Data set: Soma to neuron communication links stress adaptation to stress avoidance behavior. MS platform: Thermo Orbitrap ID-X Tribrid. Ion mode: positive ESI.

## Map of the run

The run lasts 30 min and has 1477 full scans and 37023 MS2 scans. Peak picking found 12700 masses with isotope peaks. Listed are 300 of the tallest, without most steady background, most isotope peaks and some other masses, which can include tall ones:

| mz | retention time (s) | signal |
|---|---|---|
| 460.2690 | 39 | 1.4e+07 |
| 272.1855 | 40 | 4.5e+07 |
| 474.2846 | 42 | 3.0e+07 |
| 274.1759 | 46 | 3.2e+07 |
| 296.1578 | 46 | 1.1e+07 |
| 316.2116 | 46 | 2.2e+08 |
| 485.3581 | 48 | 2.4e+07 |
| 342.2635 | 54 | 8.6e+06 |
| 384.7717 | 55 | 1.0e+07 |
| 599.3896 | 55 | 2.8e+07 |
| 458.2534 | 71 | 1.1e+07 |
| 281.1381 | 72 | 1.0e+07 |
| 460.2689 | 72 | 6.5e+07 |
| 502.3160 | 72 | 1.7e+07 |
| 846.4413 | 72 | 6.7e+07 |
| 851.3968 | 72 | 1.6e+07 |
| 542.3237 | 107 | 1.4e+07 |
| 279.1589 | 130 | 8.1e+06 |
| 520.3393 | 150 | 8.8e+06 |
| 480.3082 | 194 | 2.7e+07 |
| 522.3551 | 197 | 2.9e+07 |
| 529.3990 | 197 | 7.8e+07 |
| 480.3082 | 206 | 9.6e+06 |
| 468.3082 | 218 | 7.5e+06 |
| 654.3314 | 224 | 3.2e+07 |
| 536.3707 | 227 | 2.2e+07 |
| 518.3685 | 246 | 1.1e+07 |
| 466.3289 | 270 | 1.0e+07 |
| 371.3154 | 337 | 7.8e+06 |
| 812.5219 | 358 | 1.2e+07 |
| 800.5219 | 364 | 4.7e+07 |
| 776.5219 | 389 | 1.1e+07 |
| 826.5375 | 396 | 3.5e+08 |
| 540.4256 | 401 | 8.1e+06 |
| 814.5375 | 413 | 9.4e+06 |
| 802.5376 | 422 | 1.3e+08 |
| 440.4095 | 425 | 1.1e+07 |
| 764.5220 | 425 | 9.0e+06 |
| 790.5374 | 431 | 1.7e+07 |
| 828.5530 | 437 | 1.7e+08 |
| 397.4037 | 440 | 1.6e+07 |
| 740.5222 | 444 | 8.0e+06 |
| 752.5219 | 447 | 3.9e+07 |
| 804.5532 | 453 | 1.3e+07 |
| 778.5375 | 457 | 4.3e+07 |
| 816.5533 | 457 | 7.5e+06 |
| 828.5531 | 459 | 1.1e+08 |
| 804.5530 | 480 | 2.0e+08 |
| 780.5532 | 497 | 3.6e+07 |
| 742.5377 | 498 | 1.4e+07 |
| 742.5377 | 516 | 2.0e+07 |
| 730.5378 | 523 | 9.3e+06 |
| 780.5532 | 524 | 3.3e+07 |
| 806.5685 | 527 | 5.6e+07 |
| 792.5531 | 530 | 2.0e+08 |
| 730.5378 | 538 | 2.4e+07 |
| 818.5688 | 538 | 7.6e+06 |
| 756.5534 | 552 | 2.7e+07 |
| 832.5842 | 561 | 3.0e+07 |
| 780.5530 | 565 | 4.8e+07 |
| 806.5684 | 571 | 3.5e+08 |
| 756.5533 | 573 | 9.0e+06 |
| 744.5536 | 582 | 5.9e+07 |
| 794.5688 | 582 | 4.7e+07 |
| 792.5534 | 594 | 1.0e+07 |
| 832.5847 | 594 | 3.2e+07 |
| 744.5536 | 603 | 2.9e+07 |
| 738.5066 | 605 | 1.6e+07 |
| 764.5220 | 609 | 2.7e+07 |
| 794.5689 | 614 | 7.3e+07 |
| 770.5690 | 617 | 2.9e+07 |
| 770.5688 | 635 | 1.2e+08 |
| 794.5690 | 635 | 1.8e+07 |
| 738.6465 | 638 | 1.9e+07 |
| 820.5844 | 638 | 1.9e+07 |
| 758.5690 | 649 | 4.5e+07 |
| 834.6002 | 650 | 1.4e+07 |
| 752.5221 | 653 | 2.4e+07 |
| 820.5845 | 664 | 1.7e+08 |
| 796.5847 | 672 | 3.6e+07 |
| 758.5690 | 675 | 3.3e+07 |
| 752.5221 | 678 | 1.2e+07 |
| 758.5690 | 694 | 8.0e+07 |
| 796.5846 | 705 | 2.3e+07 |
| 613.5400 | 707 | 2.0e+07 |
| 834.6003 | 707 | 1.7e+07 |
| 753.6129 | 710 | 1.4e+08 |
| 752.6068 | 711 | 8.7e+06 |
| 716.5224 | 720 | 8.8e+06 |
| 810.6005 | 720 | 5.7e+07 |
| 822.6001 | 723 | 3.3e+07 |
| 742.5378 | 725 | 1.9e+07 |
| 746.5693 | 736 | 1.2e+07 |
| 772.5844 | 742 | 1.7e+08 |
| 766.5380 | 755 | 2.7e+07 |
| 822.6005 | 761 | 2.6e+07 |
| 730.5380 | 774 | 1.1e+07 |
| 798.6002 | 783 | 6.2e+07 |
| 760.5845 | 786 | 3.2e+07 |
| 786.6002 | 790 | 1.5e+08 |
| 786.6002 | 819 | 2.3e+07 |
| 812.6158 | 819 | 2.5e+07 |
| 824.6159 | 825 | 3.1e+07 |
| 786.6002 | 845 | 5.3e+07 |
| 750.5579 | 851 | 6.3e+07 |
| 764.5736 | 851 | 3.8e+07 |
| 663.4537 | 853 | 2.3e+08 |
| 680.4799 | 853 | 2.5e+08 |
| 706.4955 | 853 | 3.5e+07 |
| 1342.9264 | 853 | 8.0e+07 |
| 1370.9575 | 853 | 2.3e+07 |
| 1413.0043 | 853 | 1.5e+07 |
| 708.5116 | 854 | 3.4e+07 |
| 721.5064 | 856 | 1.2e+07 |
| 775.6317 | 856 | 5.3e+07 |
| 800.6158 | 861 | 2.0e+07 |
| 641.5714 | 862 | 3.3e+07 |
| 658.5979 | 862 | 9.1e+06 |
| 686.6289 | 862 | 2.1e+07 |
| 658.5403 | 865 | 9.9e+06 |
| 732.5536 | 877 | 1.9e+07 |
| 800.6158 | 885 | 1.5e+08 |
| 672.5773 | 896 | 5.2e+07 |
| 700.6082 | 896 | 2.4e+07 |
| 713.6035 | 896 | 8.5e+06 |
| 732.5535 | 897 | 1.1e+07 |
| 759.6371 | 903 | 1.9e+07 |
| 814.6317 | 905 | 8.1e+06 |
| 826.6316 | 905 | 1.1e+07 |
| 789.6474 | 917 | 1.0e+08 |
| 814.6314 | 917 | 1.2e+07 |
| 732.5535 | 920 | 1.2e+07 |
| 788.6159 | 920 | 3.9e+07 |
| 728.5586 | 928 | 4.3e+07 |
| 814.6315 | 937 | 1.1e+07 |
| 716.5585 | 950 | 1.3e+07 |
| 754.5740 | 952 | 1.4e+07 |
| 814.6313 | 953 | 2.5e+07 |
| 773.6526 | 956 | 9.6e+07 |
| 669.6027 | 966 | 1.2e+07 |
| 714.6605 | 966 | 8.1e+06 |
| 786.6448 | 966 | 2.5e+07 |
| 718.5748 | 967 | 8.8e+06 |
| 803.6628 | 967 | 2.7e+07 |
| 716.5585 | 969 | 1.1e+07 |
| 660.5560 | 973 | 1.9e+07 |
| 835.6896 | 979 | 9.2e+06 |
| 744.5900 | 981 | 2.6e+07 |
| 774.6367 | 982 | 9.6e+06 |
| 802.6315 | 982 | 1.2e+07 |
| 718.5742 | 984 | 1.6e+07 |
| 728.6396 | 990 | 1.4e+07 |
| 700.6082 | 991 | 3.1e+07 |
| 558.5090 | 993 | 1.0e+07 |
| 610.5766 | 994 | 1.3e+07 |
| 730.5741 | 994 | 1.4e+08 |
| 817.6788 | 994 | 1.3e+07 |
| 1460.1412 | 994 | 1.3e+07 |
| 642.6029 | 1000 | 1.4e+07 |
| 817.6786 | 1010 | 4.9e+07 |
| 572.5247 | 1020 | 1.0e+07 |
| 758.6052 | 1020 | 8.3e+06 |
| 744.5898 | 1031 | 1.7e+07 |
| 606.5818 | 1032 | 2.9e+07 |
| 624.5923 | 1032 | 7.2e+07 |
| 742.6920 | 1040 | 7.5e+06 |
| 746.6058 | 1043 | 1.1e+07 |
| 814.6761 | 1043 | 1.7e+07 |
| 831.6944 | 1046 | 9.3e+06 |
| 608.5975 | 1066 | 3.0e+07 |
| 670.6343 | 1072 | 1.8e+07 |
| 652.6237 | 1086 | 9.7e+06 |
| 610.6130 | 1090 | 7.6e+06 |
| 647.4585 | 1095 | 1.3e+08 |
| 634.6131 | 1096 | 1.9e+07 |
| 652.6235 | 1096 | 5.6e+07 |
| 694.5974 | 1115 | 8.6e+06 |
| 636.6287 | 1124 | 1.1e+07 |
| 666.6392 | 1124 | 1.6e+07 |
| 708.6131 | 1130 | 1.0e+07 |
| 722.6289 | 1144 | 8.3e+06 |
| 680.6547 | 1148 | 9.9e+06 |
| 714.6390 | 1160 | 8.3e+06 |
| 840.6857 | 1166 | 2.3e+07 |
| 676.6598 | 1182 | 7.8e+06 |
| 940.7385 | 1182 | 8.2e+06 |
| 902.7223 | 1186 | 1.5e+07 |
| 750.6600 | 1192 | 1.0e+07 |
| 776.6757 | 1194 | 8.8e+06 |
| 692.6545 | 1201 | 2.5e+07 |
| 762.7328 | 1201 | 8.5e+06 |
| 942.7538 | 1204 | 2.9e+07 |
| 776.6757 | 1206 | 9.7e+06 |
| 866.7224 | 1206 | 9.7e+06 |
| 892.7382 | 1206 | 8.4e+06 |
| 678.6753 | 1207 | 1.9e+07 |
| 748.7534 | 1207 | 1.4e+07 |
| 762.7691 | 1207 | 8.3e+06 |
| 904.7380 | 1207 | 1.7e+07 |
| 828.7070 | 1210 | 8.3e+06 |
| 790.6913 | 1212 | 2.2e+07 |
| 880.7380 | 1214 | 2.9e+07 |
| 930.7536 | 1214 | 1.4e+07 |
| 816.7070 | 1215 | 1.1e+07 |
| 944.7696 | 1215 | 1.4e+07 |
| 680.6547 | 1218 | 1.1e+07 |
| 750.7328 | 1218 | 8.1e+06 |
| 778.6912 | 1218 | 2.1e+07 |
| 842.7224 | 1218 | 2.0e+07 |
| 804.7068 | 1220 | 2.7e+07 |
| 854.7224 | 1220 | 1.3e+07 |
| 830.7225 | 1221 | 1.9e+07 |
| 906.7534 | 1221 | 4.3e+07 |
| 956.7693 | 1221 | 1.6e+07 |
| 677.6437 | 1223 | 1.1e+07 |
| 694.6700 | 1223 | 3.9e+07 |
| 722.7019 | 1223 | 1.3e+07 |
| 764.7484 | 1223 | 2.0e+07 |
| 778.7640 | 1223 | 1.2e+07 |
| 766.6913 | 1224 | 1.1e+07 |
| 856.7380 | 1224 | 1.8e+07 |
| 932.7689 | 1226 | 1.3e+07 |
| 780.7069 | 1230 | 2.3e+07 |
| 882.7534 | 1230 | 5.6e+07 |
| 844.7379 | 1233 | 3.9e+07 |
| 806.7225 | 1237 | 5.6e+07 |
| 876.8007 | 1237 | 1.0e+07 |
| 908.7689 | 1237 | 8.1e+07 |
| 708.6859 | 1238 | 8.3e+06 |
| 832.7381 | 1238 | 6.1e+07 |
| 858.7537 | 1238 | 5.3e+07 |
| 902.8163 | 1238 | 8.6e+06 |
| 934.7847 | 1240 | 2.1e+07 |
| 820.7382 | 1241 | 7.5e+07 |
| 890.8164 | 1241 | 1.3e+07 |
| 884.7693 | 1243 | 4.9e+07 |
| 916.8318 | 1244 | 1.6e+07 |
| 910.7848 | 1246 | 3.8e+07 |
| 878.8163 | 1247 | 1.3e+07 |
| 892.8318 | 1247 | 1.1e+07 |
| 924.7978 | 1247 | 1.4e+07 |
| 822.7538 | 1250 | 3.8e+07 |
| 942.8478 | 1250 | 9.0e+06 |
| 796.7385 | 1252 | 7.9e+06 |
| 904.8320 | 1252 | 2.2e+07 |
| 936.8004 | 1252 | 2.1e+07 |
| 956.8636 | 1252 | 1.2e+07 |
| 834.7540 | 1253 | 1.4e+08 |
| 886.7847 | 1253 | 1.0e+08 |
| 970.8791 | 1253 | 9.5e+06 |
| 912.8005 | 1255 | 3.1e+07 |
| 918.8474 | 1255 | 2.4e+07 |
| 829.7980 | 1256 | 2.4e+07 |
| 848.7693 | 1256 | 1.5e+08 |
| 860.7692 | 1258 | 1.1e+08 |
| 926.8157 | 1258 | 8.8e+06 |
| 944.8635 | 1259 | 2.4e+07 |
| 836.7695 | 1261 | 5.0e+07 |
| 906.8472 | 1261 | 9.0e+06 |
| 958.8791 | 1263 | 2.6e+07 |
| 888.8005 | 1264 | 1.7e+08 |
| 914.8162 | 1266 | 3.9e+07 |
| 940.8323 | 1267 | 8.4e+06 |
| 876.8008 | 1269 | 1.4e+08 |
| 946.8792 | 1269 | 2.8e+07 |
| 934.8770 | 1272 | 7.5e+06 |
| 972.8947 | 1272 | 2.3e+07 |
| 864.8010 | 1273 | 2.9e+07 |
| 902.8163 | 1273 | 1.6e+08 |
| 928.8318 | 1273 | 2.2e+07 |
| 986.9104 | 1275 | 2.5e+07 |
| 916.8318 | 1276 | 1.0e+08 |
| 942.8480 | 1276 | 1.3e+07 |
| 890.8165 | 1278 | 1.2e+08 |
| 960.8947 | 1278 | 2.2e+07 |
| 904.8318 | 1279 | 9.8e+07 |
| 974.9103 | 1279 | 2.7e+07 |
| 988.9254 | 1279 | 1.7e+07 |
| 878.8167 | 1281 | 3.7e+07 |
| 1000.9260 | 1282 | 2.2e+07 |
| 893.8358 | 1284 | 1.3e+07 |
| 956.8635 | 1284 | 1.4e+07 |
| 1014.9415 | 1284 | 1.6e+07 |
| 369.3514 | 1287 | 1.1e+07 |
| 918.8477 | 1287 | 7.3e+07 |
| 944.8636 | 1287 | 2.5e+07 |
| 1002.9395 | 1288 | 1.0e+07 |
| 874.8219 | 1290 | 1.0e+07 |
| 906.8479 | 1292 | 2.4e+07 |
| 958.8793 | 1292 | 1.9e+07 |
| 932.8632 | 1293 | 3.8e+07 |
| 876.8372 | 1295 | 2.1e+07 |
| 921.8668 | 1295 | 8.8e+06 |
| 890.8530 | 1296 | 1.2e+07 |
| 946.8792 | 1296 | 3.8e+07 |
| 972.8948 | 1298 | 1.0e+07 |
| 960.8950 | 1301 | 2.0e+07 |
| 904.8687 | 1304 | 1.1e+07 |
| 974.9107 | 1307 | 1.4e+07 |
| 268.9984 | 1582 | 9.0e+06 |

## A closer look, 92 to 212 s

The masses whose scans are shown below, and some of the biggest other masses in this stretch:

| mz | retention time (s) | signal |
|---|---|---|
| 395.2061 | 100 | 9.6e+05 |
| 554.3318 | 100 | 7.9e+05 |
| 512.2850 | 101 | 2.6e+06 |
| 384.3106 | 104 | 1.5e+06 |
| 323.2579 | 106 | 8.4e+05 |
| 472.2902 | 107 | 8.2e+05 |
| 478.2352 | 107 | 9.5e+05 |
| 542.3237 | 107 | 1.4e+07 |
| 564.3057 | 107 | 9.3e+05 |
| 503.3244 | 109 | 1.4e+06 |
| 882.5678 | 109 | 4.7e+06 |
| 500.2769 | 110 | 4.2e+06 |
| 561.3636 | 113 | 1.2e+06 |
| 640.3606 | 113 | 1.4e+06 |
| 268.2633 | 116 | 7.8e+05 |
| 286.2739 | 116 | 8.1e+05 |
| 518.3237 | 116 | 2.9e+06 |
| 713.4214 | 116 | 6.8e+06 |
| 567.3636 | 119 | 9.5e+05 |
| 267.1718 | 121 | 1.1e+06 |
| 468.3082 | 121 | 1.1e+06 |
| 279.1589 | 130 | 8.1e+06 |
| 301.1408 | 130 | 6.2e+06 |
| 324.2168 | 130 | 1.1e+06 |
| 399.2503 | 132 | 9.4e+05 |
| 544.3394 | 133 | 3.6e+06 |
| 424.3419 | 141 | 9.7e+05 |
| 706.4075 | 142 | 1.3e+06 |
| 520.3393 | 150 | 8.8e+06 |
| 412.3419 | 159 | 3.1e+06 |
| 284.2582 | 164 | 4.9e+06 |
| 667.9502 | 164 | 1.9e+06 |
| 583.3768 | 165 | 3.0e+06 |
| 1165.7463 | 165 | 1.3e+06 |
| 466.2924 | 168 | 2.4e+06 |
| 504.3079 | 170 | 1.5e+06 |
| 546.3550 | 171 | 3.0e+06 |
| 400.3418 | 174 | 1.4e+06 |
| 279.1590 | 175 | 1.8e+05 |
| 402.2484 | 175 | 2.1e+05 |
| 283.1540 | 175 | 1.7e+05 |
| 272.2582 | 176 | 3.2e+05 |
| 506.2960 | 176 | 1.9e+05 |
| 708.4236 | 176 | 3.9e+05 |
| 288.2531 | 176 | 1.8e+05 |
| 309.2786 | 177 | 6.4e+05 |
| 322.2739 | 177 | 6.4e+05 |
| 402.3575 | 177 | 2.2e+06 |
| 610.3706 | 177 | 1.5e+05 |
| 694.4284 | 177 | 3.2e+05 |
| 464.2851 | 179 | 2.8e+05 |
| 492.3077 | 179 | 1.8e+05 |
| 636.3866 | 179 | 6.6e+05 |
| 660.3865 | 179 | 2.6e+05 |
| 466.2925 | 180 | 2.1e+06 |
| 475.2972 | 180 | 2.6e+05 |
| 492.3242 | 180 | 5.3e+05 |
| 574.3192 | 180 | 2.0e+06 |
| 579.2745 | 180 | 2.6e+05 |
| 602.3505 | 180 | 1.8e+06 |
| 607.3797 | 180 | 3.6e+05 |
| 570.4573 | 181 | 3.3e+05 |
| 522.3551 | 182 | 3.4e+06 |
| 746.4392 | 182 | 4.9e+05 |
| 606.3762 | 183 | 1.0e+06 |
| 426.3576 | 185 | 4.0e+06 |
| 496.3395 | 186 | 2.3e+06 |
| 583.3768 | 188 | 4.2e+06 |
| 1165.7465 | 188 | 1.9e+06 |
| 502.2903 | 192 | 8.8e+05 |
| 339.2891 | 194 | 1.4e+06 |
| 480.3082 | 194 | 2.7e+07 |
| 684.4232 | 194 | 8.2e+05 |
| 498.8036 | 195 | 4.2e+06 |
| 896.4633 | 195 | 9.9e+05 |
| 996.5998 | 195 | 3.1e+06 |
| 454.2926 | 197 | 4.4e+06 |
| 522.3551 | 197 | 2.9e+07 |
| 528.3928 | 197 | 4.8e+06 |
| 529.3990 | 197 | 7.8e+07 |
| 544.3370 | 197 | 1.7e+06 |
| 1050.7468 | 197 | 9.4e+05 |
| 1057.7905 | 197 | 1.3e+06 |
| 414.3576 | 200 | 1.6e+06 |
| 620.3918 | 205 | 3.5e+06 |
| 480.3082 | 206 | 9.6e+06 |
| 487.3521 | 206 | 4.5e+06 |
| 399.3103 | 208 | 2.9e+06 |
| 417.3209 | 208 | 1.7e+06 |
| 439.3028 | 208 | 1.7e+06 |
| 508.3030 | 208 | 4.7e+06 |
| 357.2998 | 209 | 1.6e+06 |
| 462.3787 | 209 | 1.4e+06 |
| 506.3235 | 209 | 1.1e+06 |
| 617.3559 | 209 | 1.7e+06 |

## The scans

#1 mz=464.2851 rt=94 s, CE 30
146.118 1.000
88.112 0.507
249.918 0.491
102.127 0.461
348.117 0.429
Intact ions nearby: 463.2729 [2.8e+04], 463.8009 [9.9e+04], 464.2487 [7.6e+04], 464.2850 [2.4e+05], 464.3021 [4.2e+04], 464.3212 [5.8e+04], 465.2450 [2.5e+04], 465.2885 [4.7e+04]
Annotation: Best ion formula, uncertain: C22H42NO9+. Another ion of the same compound would help confirm this. The spectrum may be mixed.
Assigned peaks: 146.118: C7H16NO2+ | 102.127: C6H16N+ | 88.112: C5H14N+

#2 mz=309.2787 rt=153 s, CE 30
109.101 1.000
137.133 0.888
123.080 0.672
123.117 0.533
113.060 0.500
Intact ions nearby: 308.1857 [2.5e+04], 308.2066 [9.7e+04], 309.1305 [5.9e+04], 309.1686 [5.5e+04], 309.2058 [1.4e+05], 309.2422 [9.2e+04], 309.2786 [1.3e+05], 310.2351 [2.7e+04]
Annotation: Ion formula C20H37O2+; adduct and structure open.
Assigned peaks: 137.133: C10H17+ | 123.117: C9H15+ | 123.080: C8H11O+ | 113.060: C6H9O2+ | 109.101: C8H13+

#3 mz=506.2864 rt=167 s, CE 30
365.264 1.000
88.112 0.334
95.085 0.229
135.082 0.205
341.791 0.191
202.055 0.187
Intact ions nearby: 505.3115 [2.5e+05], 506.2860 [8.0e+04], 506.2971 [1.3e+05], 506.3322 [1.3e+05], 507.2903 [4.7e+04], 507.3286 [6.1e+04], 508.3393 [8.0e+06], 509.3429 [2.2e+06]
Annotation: By mass alone: 95.085 C7H11+, 88.112 C5H14N+. The spectrum may be mixed.

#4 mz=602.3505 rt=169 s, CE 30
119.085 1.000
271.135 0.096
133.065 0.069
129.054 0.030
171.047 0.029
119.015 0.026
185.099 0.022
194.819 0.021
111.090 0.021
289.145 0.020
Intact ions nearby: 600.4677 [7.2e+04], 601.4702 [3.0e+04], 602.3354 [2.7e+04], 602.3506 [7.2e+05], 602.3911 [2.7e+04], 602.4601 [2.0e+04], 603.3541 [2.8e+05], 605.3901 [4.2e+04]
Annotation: By mass alone: 119.085 C9H11+. Candidate ion formulas, none certain: C34H52NO6S+, score 0.23.

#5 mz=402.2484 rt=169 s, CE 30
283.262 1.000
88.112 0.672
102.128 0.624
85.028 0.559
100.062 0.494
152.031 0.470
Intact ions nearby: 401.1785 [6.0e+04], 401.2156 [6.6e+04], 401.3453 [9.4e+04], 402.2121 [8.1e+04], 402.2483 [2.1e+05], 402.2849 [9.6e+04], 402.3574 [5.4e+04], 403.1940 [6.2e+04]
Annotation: Best ion formula, uncertain: C20H36NO7+. Another ion of the same compound would help confirm this. The spectrum may be mixed.
Assigned peaks: 283.262: C18H35O2+ | 102.128: C6H16N+ | 88.112: C5H14N+ | 85.028: C4H5O2+

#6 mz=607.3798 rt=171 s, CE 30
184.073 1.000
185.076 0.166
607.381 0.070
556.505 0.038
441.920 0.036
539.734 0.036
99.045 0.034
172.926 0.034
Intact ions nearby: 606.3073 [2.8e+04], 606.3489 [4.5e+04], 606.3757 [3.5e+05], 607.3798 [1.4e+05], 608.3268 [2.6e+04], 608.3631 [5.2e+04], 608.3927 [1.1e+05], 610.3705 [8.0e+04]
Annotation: Best ion formula, uncertain: C30H57NO9P+. What was isolated is the M+1 isotope of that ion.

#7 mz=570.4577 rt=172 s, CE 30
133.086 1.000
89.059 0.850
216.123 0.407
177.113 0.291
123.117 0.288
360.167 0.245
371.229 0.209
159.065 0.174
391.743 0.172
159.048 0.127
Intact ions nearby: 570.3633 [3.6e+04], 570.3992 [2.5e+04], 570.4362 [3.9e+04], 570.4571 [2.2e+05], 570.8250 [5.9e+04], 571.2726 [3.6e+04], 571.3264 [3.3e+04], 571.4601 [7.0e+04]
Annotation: Ion formula C29H64NO9+; adduct and structure open. Likely class: Organooxygen compounds. A better scan would help confirm this.
Assigned peaks: 216.123: C10H18NO4+ | 177.113: C8H17O4+ | 159.065: C7H11O4+ | 133.086: C6H13O3+ | 123.117: C9H15+ | 89.059: C4H9O2+

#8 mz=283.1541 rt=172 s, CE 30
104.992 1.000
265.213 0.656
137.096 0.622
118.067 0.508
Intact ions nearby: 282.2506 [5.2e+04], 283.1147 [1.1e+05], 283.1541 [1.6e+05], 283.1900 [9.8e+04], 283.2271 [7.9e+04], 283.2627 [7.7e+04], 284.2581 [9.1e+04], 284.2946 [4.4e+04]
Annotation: Best ion formula, uncertain: C15H23O5+. A better scan would help confirm this. Some main peaks are unassigned, so the spectrum may be mixed. The spectrum may be mixed.

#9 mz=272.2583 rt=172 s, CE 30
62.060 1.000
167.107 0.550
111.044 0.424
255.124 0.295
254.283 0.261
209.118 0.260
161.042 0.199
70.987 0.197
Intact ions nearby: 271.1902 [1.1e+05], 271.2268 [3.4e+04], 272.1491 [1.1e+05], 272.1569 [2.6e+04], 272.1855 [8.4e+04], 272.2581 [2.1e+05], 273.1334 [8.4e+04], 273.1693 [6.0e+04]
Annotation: Likely Myristoyl Ethanolamide, CCCCCCCCCCCCCC(=O)NCCO or a close isomer (C16H33NO2, [M+H]+). Some main peaks are unassigned, so the spectrum may be mixed. The spectrum may be mixed.

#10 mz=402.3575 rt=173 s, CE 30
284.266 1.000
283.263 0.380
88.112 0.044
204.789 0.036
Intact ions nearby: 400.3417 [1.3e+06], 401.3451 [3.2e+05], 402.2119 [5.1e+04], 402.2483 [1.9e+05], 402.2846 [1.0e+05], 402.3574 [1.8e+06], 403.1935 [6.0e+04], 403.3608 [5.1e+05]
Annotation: Ion formula C23H48NO4+; adduct and structure open. A better scan would help confirm this. Some main peaks are unassigned, so the spectrum may be mixed.

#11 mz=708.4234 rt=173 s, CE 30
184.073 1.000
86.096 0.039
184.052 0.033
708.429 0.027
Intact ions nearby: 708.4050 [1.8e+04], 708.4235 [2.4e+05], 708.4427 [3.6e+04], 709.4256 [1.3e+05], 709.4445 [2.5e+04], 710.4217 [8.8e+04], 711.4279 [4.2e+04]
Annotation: Candidate ion formulas, none certain: C38H63NO9P+, score 0.52; C39H63ClNO8+, score 0.08. The first would be C38H62NO9P as [M+H]+.

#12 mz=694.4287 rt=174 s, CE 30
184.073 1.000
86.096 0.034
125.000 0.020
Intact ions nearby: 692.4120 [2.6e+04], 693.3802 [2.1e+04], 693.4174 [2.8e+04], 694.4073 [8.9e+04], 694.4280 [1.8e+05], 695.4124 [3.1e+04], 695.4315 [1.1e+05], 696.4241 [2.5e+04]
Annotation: Best ion formula, uncertain: C34H65NO11P+. Another ion of the same compound would help confirm this.
Assigned peaks: 184.073: C5H15NO4P+

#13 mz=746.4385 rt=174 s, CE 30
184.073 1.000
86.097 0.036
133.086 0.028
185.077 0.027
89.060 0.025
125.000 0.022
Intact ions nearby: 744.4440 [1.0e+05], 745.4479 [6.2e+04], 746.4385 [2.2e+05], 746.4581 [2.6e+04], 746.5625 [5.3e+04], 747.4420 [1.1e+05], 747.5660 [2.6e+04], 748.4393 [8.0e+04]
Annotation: Candidate ion formulas, none certain: C42H65ClNO8+, score 0.12.

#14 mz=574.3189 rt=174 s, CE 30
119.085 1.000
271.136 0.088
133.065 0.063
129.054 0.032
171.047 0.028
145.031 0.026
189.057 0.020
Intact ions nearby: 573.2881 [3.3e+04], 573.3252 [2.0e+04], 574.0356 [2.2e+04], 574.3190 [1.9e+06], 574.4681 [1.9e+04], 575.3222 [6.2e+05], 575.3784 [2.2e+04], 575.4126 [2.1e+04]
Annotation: Candidate ion formulas, none certain: C32H48NO6S+, score 0.67. Under C32H48NO6S+: peaks explained: 271.136 C14H23O3S+, 133.065 C9H9O+, 119.085 C9H11+.

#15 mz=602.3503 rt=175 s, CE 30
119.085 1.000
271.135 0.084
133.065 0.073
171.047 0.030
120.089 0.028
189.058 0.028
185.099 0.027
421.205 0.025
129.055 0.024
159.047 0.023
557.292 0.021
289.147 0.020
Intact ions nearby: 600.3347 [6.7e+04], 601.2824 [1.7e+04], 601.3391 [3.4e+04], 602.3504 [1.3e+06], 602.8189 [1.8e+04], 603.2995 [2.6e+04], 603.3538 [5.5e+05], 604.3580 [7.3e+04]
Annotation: Candidate ion formulas, none certain: C34H52NO6S+, score 0.75. Under C34H52NO6S+: fragment formulas: 271.135 C14H23O3S+, 133.065 C9H9O+, 119.085 C9H11+.

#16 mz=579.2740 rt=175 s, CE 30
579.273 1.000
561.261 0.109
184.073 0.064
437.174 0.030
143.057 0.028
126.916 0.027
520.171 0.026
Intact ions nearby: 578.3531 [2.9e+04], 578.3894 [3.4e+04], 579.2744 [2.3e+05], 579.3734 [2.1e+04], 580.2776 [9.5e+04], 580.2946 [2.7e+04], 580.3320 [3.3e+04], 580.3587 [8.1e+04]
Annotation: No confident match or formula.

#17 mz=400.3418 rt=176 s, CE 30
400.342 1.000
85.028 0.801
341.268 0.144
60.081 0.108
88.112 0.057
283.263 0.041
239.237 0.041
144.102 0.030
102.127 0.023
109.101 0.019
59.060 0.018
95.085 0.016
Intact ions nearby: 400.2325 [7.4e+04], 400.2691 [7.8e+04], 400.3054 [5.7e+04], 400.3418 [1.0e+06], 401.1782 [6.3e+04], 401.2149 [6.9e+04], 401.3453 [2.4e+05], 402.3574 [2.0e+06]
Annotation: Ion formula C23H46NO4+; adduct and structure open. Likely class: Fatty Acyls.
Assigned peaks: 400.342: precursor | 341.268: C20H37O4+ loss of C3H9N | 283.263: C18H35O2+ | 239.237: C16H31O+ | 88.112: C5H14N+ | 85.028: C4H5O2+ | 60.081: C3H10N+

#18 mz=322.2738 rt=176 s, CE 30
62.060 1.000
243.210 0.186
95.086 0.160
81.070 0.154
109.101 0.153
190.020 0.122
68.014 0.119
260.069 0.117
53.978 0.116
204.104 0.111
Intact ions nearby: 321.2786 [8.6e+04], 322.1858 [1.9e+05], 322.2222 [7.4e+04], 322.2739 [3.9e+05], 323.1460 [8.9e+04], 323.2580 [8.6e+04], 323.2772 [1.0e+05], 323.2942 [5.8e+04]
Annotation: Fragments are those of a N-acylethanolamine. Mass fits NAE 18:3, C20H35NO2, as [M+H]+. The chain is known only by its carbons and double bonds.
Assigned peaks: 243.210: C18H27+ | 109.101: C8H13+ | 95.086: C7H11+ | 81.070: C6H9+ | 68.014: C3H2NO+ | 62.060: C2H8NO+

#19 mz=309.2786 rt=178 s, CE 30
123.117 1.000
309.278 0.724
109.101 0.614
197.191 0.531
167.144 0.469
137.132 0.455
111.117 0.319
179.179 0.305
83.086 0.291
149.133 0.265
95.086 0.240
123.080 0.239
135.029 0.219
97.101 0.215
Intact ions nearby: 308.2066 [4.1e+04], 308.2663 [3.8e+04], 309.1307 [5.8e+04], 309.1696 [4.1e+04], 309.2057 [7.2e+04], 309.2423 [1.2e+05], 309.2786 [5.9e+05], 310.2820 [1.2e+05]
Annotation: Ion formula C20H37O2+; adduct and structure open.
Assigned peaks: 309.278: precursor | 179.179: C13H23+ | 167.144: C11H19O+ | 137.132: C10H17+ | 123.117: C9H15+ | 123.080: C8H11O+ | 111.117: C8H15+ | 109.101: C8H13+ | 97.101: C7H13+ | 95.086: C7H11+ | 83.086: C6H11+

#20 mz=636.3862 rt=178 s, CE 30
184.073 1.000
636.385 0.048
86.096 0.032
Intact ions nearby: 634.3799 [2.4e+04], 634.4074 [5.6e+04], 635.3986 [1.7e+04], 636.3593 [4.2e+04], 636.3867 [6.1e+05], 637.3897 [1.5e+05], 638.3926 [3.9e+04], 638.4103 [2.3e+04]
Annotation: Ion formula C31H59NO10P+; adduct and structure open. Likely class: Glycerophospholipids.
Assigned peaks: 636.385: precursor | 184.073: C5H15NO4P+

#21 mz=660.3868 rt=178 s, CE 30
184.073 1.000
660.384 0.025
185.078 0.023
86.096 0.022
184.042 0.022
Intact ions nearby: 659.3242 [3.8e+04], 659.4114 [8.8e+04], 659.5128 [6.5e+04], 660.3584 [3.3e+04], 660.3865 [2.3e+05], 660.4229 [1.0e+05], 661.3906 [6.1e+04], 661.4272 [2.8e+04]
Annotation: Ion formula C33H59NO10P+; adduct and structure open.
Assigned peaks: 660.384: precursor | 184.073: C5H15NO4P+

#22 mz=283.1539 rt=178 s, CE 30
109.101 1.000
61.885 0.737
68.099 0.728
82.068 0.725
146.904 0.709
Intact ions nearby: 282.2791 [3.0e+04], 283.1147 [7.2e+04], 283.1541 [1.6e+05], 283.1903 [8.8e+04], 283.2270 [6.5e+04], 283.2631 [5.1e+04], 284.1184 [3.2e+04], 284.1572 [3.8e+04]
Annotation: Ion formula C15H23O5+; adduct and structure open. A better scan would help confirm this. Some main peaks are unassigned, so the spectrum may be mixed. The spectrum may be mixed.

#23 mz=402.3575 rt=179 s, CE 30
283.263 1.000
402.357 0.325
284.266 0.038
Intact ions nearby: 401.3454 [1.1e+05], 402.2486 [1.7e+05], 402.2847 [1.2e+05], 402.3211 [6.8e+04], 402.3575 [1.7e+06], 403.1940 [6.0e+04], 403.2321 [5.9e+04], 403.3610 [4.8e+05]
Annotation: Best ion formula, uncertain: C23H48NO4+.
Assigned peaks: 402.357: precursor | 283.263: C18H35O2+

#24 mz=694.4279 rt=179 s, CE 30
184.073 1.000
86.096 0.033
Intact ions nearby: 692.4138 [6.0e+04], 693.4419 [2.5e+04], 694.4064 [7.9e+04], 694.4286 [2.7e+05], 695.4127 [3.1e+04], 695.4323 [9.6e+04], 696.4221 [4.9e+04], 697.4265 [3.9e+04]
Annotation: Best ion formula, uncertain: C34H65NO11P+. Another ion of the same compound would help confirm this.
Assigned peaks: 184.073: C5H15NO4P+

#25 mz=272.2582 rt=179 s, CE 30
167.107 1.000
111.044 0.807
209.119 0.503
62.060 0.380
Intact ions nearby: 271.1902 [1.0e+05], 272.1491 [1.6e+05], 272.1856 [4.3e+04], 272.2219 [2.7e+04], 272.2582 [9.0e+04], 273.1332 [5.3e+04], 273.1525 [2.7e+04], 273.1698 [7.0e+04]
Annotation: Best ion formula, uncertain: C16H34NO2+. Some main peaks are unassigned, so the spectrum may be mixed. The spectrum may be mixed.

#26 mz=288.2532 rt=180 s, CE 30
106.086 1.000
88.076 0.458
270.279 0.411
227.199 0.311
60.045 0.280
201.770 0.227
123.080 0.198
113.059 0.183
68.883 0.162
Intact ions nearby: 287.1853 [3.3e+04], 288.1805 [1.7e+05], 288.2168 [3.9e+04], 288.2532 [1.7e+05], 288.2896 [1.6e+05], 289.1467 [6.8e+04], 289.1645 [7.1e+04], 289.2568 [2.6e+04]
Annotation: [M+H]+ of C16H33NO3; a weak lead is Lauryl diethanolamide, CCCCCCCCCCCC(=O)N(CCO)CCO or something close to it. A better scan would help confirm this. The spectrum may be mixed.
Chance of each structure for C16H33NO3 [M+H]+: Lauryl diethanolamide, CCCCCCCCCCCC(=O)N(CCO)CCO: 0.29 | something else: 0.71
Assigned peaks: 227.199: C14H27O2+ loss of C2H7NO | 123.080: C8H11O+ | 113.059: C6H9O2+ | 106.086: C4H12NO2+ | 88.076: C4H10NO+ | 60.045: C2H6NO+

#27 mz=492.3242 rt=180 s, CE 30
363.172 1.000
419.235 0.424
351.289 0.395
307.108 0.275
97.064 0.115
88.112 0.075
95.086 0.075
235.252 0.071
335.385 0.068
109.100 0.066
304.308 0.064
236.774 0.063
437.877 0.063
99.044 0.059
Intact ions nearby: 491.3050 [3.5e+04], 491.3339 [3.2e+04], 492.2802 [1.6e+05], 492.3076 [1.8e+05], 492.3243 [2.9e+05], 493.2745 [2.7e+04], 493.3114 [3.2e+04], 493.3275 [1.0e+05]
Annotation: Ion formula C28H47NO4P+; adduct and structure open. Another ion of the same compound would help confirm this.
Assigned peaks: 363.172: C20H28O4P+ | 109.100: C8H13+ | 97.064: C6H9O+ | 95.086: C7H11+

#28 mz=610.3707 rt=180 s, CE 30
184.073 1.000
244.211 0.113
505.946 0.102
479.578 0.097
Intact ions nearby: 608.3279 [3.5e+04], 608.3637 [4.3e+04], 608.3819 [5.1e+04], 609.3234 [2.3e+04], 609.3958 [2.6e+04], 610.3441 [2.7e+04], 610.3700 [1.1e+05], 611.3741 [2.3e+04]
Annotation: Likely the lipid PC 21:1;O2 (C29H56NO10P, [M+H]+).
Assigned peaks: 184.073: C5H15NO4P+

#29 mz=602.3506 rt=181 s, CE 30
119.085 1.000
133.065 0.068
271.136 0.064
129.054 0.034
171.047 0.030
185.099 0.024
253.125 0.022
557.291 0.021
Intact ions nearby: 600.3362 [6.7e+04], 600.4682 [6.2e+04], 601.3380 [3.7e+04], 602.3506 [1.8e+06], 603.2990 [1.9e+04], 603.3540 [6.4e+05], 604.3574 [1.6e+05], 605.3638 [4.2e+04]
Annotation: Candidate ion formulas, none certain: C34H52NO6S+, score 0.76. Under C34H52NO6S+: assigned product ions: 271.136 C14H23O3S+, 133.065 C9H9O+, 119.085 C9H11+.

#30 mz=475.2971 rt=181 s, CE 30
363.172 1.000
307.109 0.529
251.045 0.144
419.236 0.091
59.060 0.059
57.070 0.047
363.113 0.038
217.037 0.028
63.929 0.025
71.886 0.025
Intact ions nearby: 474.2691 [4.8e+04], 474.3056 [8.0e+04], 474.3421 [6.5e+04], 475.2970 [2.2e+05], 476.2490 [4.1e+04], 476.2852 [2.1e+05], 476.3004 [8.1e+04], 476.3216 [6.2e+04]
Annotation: [M+H]+ of C28H43O4P; best candidate, uncertain: bis(2,4-ditert-butylphenyl) hydrogen phosphate, CC(C)(C)c1ccc(OP(=O)(O)Oc2ccc(C(C)(C)C)cc2C(C)(C)C)c(C(C)(C)C)c1. Likely class: Organic phosphoric acids and derivatives.
Chance of each structure for C28H43O4P [M+H]+: bis(2,4-ditert-butylphenyl) hydrogen phosphate, CC(C)(C)c1ccc(OP(=O)(O)Oc2ccc(C(C)(C)C)cc2C(C)(C)C)c(C(C)(C)C)c1: 0.59 | something else: 0.41
Assigned peaks: 363.172: C20H28O4P+ | 307.109: C16H20O4P+ | 251.045: C12H12O4P+ | 57.070: C4H9+

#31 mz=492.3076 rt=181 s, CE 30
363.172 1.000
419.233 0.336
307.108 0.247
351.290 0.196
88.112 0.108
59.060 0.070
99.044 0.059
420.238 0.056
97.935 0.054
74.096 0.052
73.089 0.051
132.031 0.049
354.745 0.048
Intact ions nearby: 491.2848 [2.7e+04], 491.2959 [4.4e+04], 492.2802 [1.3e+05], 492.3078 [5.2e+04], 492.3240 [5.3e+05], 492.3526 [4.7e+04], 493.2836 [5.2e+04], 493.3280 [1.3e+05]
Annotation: By mass alone: 99.044 C5H7O2+, 88.112 C5H14N+, 74.096 C4H12N+, 59.060 C2H7N2+. The spectrum may be mixed.

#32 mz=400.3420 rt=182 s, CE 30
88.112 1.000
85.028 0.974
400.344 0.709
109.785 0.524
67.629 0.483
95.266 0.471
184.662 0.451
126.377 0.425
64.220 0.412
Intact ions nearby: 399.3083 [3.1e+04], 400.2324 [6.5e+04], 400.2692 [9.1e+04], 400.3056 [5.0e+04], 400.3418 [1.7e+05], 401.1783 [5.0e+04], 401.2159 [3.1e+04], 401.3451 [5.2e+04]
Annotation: Ion formula C23H46NO4+; adduct and structure open. A better scan would help confirm this. Some main peaks are unassigned, so the spectrum may be mixed. The spectrum may be mixed.

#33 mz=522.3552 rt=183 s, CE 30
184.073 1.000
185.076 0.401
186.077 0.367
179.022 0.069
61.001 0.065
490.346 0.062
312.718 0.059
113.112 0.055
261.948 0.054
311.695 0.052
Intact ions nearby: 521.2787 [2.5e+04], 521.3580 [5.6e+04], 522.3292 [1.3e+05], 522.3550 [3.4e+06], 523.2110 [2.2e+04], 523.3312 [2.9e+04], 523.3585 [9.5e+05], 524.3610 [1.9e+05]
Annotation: Ion formula C26H53NO7P+; adduct and structure open. Likely class: Glycerophospholipids.
Assigned peaks: 184.073: C5H15NO4P+

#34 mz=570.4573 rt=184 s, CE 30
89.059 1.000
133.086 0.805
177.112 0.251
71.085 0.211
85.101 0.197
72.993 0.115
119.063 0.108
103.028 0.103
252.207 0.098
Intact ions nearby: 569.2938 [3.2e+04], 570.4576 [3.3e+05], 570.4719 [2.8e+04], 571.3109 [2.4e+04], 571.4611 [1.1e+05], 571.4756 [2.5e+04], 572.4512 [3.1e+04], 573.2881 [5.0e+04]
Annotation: Likely formula C29H60O9 ([M+NH4]+, ion C29H64NO9+). Likely class: Organooxygen compounds.
Chance of each structure for C29H60O9 [M+NH4]+: CCCCCCCCCCCC(C)OCCOCCOCCOCCOCCOCCOCCOCCO: 0.26 | CCCCCCCCCCCCCOCCOCCOCCOCCOCCOCCOCCOCCO: 0.14 | CCCCCCCCCCC(CC)OCCOCCOCCOCCOCCOCCOCCOCCO (in silico): 0.04 | CCCCCCC(CCCCCC)OCCOCCOCCOCCOCCOCCOCCOCCO (in silico): 0.03 | something else: 0.53
Assigned peaks: 177.112: C8H17O4+ | 133.086: C6H13O3+ | 89.059: C4H9O2+ | 85.101: C6H13+ | 71.085: C5H11+

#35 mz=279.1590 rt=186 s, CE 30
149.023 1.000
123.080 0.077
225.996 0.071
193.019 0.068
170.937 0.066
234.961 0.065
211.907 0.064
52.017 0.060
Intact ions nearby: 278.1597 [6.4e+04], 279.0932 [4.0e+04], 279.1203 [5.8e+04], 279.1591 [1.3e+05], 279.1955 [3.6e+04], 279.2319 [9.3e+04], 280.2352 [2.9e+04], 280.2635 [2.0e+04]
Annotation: Likely formula C16H22O4 ([M+H]+, ion C16H23O4+). Likely class: Benzene and substituted derivatives.
Chance of each structure for C16H22O4 [M+H]+: Dibutyl phthalate, CCCCOC(=O)c1ccccc1C(=O)OCCCC: 0.29 | Octyl hydrogen phthalate, CCCCCCCCOC(=O)c1ccccc1C(=O)O: 0.05 | Diisobutyl phthalate, CC(C)COC(=O)c1ccccc1C(=O)OCC(C)C: 0.04 | something else: 0.62
Assigned peaks: 149.023: C8H5O3+ | 123.080: C8H11O+

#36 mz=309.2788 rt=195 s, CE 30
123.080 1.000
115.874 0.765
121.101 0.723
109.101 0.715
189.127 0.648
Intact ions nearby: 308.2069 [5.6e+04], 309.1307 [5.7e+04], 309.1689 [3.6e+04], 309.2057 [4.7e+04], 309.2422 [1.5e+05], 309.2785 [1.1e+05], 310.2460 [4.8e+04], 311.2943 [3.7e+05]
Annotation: Ion formula C20H37O2+; adduct and structure open.
Assigned peaks: 123.080: C8H11O+ | 121.101: C9H13+ | 109.101: C8H13+

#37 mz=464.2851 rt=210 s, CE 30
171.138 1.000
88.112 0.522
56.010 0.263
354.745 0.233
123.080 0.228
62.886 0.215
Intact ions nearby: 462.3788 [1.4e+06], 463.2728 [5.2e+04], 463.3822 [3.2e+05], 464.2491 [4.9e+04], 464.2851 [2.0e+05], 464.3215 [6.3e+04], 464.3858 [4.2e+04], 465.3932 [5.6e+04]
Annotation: Candidate ion formulas, none certain: C22H42NO9+, score 0.56. Under C22H42NO9+: fragment formulas: 171.138 C10H19O2+, 123.080 C8H11O+.

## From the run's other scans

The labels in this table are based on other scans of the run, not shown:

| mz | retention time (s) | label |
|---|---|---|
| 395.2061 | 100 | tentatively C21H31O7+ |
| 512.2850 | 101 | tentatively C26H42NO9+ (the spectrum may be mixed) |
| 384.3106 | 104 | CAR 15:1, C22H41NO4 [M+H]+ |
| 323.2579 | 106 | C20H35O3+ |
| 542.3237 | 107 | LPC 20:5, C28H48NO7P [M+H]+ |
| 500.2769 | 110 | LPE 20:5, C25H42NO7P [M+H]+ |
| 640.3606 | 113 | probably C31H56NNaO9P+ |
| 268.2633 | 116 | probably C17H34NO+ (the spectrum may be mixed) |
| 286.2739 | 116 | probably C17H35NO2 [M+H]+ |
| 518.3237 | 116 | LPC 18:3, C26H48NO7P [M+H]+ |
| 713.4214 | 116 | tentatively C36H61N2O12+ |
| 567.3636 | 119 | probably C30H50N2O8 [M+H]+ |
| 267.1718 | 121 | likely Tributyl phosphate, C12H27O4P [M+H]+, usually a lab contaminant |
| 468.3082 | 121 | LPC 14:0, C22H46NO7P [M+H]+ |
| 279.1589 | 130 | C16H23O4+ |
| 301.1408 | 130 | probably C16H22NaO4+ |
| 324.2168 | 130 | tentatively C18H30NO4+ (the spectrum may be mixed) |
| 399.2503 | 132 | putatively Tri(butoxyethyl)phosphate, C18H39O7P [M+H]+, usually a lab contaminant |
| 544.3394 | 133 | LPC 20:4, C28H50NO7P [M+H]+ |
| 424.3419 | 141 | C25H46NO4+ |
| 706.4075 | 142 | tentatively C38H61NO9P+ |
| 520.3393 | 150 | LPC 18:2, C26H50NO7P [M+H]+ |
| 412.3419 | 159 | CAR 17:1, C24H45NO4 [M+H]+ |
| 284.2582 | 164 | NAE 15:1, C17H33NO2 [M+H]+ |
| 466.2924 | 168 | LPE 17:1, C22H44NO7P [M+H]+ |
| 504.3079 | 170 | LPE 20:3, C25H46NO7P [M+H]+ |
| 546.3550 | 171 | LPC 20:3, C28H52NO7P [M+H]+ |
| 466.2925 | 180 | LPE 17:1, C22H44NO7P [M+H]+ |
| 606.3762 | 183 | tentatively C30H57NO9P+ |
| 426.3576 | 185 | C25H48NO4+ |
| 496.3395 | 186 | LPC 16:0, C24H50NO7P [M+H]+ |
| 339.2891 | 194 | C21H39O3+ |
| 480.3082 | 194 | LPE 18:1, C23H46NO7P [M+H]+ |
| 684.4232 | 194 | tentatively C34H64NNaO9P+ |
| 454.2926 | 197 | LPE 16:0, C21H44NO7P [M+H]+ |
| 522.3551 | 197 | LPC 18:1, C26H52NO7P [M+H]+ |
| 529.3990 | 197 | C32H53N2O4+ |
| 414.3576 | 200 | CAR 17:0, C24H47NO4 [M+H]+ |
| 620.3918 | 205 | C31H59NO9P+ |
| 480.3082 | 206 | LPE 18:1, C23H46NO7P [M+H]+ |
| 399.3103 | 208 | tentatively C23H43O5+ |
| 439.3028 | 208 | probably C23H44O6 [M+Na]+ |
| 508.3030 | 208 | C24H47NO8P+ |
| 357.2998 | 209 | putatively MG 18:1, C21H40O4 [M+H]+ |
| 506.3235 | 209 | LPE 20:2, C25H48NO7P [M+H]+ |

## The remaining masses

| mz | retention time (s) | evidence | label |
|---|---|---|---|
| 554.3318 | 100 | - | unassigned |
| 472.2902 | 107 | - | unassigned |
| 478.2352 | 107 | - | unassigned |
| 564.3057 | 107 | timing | probably [M+Na]+ of the molecule that gives 542.3237 (LPC 20:5) |
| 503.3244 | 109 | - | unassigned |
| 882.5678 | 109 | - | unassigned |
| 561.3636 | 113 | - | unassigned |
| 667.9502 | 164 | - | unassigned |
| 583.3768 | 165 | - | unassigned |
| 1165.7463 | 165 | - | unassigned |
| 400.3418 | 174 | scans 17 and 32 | C23H46NO4+ |
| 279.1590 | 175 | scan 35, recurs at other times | probably C16H22O4 [M+H]+ (perhaps background, or a peak's tail) |
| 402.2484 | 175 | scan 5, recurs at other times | tentatively C20H36NO7+ (the spectrum may be mixed) (perhaps background, or a peak's tail) |
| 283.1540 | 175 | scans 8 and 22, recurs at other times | tentatively C15H23O5+ (the spectrum may be mixed) (perhaps background, or a peak's tail) |
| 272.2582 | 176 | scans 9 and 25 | likely Myristoyl Ethanolamide or an isomer, C16H33NO2 [M+H]+ (the spectrum may be mixed) |
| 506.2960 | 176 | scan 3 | unassigned |
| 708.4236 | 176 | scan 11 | unassigned |
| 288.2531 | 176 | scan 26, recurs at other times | tentatively Lauryl diethanolamide or an isomer, C16H33NO3 [M+H]+ (the spectrum may be mixed), usually a lab contaminant (perhaps background, or a peak's tail) |
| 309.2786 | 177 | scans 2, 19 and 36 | C20H37O2+ |
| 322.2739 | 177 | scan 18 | NAE 18:3, C20H35NO2 [M+H]+ |
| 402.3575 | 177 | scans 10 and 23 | probably C23H48NO4+ (the spectrum may be mixed) |
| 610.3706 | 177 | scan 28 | likely PC 21:1;O2, C29H56NO10P [M+H]+ |
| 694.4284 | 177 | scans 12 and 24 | tentatively C34H65NO11P+ |
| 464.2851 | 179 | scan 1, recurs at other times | tentatively C22H42NO9+ (the spectrum may be mixed) (perhaps background, or a peak's tail) |
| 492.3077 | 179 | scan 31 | unassigned |
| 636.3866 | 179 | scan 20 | C31H59NO10P+ |
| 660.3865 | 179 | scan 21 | C33H59NO10P+ |
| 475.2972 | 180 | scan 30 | tentatively bis(2,4-ditert-butylphenyl) hydrogen phosphate, C28H43O4P [M+H]+, usually a lab contaminant |
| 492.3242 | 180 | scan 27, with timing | probably [M+NH4]+ of the molecule that gives 475.2972 (C28H43O4P), usually a lab contaminant |
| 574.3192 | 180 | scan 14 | unassigned |
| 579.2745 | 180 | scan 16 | unassigned |
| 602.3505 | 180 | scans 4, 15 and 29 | unassigned |
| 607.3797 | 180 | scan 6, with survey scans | probably an isotope peak of 606.3762 |
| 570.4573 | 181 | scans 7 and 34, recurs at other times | probably C29H60O9 [M+NH4]+ (perhaps background, or a peak's tail) |
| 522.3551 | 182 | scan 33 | C26H53NO7P+ |
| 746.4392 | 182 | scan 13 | unassigned |
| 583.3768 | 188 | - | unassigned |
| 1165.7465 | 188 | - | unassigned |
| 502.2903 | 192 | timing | probably [M+Na]+ of the molecule that gives 480.3082 (LPE 18:1) |
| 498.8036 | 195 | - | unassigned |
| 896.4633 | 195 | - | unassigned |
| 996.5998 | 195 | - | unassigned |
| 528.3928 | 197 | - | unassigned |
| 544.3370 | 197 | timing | probably [M+Na]+ of the molecule that gives 522.3551 (LPC 18:1) |
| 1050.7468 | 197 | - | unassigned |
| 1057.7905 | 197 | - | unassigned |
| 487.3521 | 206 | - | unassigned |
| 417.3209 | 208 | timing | probably [M+H]+ of the molecule that gives 439.3028 (C23H44O6) |
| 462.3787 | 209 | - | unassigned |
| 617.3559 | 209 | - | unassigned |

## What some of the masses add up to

- At 107 s, 2 masses probably come from one molecule, LPC 20:5 (C28H48NO7P): 542.3237 [M+H]+ and 564.3057 [M+Na]+.
- At 180 s, 2 masses probably come from one molecule, tentatively bis(2,4-ditert-butylphenyl) hydrogen phosphate (C28H43O4P), usually a lab contaminant: 475.2972 [M+H]+ and 492.3242 [M+NH4]+.
- At 194 s, 2 masses probably come from one molecule, LPE 18:1 (C23H46NO7P): 480.3082 [M+H]+ and 502.2903 [M+Na]+.
- At 197 s, 2 masses probably come from one molecule, LPC 18:1 (C26H52NO7P): 522.3551 [M+H]+ and 544.3370 [M+Na]+.
- At 208 s, 2 masses probably come from one molecule, C23H44O6: 439.3028 [M+Na]+ and 417.3209 [M+H]+.